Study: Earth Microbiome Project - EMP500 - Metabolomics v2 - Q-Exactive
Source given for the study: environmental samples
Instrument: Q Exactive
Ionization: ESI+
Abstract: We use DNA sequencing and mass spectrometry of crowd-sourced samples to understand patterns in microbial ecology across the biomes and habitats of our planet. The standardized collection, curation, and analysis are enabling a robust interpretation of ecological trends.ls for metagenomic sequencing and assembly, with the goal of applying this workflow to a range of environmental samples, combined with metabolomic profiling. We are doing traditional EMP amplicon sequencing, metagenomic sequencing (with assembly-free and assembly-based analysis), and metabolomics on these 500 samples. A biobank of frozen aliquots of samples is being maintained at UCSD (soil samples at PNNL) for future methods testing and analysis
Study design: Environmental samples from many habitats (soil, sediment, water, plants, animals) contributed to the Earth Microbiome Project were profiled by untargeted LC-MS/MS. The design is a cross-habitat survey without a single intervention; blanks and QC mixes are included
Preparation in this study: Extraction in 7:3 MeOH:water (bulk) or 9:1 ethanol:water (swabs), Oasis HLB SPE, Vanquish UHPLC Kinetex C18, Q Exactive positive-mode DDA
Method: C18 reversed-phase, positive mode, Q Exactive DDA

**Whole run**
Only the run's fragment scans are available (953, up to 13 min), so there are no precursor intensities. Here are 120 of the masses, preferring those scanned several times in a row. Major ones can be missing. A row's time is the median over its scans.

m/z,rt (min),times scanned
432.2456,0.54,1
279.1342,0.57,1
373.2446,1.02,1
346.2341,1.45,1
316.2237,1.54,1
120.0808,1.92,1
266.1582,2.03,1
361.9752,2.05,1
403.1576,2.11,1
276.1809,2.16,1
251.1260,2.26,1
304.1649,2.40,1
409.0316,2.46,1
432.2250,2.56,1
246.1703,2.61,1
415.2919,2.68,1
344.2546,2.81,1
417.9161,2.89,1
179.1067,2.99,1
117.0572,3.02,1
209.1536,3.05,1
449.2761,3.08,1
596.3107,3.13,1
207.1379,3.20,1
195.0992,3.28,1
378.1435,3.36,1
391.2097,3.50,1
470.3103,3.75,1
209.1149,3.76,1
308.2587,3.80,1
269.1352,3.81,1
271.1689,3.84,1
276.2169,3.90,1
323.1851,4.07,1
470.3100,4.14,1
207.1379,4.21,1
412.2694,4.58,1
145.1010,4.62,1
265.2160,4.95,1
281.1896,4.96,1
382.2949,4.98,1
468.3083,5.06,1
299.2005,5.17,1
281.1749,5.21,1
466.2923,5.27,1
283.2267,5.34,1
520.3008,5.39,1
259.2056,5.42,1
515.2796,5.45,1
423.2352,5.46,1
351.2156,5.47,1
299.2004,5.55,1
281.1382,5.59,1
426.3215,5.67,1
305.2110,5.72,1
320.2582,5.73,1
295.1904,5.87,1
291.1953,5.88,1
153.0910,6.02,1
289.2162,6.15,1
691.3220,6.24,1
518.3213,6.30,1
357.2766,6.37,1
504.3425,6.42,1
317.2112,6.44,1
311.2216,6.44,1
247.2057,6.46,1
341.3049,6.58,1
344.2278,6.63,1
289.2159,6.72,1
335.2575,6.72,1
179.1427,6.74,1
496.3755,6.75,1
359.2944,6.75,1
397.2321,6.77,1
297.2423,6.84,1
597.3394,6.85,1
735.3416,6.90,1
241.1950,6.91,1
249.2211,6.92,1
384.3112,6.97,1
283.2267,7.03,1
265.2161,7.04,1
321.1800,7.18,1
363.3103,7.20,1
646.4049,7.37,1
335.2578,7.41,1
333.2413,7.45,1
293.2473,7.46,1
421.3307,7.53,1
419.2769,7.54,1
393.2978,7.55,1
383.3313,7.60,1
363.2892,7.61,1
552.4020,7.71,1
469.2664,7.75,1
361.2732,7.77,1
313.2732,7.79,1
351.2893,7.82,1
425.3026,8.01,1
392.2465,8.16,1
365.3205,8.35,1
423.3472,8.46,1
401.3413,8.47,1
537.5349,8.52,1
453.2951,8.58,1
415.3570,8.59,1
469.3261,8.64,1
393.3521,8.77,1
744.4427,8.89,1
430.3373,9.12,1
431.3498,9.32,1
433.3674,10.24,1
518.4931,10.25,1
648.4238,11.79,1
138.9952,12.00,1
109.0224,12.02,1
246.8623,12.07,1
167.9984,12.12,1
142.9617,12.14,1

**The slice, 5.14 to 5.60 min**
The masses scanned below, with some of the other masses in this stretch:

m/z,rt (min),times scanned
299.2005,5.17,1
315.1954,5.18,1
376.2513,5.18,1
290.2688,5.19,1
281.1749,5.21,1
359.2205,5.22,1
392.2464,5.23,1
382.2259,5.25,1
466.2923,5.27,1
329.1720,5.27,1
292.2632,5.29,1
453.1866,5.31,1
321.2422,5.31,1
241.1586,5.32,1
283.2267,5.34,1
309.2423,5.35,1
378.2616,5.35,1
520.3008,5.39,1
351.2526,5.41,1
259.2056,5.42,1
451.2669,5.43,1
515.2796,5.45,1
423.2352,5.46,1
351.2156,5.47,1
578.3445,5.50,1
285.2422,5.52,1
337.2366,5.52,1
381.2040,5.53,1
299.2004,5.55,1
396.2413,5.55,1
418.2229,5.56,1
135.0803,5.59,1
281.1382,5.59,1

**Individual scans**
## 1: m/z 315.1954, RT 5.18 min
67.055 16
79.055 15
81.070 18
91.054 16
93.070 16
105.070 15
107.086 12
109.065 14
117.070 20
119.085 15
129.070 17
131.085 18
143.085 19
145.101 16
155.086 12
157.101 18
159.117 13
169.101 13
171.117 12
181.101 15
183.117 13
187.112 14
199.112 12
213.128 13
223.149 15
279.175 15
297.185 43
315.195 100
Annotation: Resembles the [M+H-H2O]+ spectrum of FA 20:5;O (m/z 301.2162); the precursor differs by +O -H2. Ion formula C20H27O3+. The link is tentative.

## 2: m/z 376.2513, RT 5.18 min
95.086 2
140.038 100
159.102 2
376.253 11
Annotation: Likely formula C19H37NO4S ([M+H]+, ion C19H38NO4S+). (p = 0.88).
Candidates for C19H37NO4S [M+H]+, with the chance of each: 56% 2-[[(Z)-hexadec-9-enoyl]-methylamino]ethanesulfonic acid, CCCCCCC=CCCCCCCCC(=O)N(C)CCS(=O)(=O)O; 44% other

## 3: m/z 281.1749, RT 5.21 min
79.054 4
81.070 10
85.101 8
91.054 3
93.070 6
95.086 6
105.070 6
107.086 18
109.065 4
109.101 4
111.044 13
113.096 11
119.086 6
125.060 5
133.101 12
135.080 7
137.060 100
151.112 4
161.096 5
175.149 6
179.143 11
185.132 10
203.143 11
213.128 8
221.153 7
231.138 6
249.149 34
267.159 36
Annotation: The ion is C16H25O4+. (p = 0.99)

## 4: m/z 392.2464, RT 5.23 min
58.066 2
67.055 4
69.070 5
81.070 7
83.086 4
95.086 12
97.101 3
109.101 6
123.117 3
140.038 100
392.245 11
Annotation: Ion formula probably C19H38NO5S+. (p = 0.59)

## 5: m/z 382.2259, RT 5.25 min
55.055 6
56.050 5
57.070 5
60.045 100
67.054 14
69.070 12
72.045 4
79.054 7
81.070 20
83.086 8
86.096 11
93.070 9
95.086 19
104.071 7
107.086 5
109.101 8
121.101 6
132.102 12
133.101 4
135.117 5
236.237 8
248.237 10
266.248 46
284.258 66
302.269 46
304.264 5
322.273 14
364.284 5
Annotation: Precursor loses SO3 to 302.269. [M+H]+ of C17H35NO6S; a weak lead is CCCCCCCCCCC=CCC(OS(=O)(=O)O)C(O)C(N)CO or something close to it. (p = 0.69)

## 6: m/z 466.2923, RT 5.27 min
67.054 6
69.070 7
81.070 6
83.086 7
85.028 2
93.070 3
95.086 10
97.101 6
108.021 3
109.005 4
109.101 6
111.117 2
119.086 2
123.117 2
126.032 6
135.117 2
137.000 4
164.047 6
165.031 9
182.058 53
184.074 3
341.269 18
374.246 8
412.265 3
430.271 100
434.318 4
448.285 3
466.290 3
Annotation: Precursor loses 2 H2O to 430.271. Tentatively the lipid LPC 14:1 (C22H44NO7P, [M+H]+). A better scan would help confirm this. (p = 0.66)

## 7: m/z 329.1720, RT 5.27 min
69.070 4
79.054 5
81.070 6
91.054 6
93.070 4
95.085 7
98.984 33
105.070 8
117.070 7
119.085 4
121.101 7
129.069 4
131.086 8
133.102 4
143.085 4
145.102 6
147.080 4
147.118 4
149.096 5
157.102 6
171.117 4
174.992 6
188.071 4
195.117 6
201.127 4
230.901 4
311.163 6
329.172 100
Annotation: Ion formula probably C18H26NaO4+. (p = 0.80)

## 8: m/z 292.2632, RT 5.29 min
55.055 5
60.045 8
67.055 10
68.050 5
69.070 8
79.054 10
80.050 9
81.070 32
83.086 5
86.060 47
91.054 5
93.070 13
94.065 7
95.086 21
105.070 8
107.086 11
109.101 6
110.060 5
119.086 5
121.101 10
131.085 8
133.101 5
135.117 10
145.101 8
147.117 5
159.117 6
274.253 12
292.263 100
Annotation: The ion is C19H34NO+. (p = 0.92)

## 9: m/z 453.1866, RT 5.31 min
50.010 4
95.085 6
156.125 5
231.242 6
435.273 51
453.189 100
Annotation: Ion formula probably C24H30NaO7+. A better scan would help confirm this.

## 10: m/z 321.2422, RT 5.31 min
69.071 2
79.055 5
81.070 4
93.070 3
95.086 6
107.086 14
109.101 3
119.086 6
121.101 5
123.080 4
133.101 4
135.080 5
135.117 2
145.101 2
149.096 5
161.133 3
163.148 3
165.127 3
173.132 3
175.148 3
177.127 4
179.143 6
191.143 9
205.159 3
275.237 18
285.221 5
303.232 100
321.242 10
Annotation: Precursor loses H2O to 303.232, CH2O2 to 275.237. [M+H]+ of C20H32O3; a weak lead is 12,15-Epoxy-13,14-dimethyloctadeca-12,14,16-trienoic acid, CC=Cc1oc(CCCCCCCCCCC(=O)O)c(C)c1C or something close to it. (p = 0.56)

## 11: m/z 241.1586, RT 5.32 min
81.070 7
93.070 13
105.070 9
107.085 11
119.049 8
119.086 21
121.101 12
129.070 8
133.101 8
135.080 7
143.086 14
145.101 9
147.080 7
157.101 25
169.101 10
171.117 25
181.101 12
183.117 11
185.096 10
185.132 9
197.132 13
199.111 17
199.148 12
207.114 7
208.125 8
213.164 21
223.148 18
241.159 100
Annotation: The ion is C17H21O+. (p = 1.00)

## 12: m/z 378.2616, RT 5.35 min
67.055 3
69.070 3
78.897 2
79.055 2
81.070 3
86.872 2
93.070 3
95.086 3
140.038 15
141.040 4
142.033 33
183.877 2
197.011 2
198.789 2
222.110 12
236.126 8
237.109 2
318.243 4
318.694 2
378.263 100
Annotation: Ion formula probably C20H37NNaO4+. This ion alone may not settle the call.

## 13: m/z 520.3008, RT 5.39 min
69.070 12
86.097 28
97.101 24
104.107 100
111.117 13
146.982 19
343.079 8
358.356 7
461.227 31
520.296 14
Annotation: Likely formula C23H48NO8P ([M+Na]+, ion C23H48NNaO8P+). (p = 0.92) Likely class: Glycerophospholipids.

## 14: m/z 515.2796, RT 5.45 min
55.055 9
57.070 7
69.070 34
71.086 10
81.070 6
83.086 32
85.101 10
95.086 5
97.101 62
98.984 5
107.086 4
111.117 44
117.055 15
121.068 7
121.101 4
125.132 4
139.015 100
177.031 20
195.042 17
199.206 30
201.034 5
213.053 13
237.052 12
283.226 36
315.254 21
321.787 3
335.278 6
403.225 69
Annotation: Small ions: 117.055 C5H9O3+, 111.117 C8H15+, 97.101 C7H13+, 83.086 C6H11+, 69.070 C5H9+. Tentative formulas, best first: C28H44NaO5S+, score 0.08. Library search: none.

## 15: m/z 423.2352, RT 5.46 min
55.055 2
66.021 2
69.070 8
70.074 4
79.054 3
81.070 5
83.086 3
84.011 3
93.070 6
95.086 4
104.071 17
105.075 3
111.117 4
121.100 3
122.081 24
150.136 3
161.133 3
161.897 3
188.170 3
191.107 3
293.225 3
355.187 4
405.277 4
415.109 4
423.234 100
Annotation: The ion is C21H36NaO7+. A better scan would help confirm this.

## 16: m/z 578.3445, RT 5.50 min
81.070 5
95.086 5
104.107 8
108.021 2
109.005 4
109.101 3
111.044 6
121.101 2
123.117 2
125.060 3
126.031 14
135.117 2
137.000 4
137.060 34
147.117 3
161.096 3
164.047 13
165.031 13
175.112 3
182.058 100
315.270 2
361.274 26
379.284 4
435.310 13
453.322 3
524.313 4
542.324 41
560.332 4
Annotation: Precursor loses 2 H2O to 542.324. Small ions: 137.060 C8H9O2+, 111.044 C6H7O2+, 104.107 C5H14NO+. Tentative formulas, best first: C28H53NO9P+, score 0.82. The first would be C28H52NO9P as [M+H]+. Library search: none.

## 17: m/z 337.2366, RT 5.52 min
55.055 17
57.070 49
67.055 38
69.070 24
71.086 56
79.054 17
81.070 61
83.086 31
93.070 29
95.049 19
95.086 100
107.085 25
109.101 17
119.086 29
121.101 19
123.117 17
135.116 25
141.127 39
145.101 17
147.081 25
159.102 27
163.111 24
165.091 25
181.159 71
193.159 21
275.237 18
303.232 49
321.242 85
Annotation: Ion formula probably C20H33O4+. The call may need more than this one scan. (p = 0.61)

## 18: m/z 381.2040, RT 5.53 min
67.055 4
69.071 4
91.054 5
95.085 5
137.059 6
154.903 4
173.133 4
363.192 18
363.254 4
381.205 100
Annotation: Precursor loses H2O to 363.192. Likely formula C22H30O4 ([M+Na]+, ion C22H30NaO4+). (p = 0.82)

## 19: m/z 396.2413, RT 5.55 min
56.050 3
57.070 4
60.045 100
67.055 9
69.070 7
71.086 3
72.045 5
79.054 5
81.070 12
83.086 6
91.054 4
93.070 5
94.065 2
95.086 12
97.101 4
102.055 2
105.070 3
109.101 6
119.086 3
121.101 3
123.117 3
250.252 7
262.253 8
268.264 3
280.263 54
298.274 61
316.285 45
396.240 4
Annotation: Precursor loses SO3 to 316.285. Ion formula probably C18H38NO6S+. (p = 0.70). Likely class: Organic sulfuric acids and derivatives.
Candidates for C18H37NO6S [M+H]+, with the chance of each: 10% CCCCCCCCCCCC=CCC(OS(=O)(=O)O)C(O)C(N)CO; 7% CC(C)CCCCCCCCC=CCC(OS(=O)(=O)O)C(O)C(N)CO; 83% other

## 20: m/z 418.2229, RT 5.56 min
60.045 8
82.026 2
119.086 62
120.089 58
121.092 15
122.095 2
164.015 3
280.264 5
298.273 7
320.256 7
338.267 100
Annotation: Precursor loses SO3 to 338.267. Small ions: 119.086 C9H11+, 60.045 C2H6NO+. No formula scored well. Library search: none.

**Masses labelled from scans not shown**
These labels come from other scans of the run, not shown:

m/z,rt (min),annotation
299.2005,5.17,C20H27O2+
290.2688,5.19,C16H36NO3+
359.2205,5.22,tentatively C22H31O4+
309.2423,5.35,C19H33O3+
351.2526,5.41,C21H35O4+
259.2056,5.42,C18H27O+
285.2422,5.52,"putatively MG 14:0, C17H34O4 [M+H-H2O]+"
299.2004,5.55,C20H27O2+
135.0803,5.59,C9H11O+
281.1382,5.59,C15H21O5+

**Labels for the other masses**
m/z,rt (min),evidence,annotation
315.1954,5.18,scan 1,C20H27O3+
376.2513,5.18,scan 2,probably C19H37NO4S [M+H]+
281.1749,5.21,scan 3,C16H25O4+
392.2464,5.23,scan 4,tentatively C19H38NO5S+
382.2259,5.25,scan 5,"tentatively CCCCCCCCCCC=CCC(OS(=O)(=O)O)C(O)C(N)CO or an isomer, C17H35NO6S [M+H]+"
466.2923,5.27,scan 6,"tentatively LPC 14:1, C22H44NO7P [M+H]+"
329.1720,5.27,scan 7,tentatively C18H26NaO4+
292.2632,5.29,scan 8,C19H34NO+
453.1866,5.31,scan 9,tentatively C24H30NaO7+
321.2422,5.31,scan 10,"tentatively 12,15-Epoxy-13,14-dimethyloctadeca-12,14,16-trienoic acid or an isomer, C20H32O3 [M+H]+"
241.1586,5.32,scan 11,C17H21O+
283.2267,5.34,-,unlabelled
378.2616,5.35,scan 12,tentatively C20H37NNaO4+
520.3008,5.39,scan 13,probably C23H48NO8P [M+Na]+
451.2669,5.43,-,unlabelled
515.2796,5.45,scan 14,unlabelled
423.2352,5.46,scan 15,probably C21H36NaO7+
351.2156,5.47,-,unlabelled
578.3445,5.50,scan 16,unlabelled
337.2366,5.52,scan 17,tentatively C20H33O4+
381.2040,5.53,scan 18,probably C22H30O4 [M+Na]+
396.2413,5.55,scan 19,tentatively C18H38NO6S+
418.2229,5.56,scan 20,unlabelled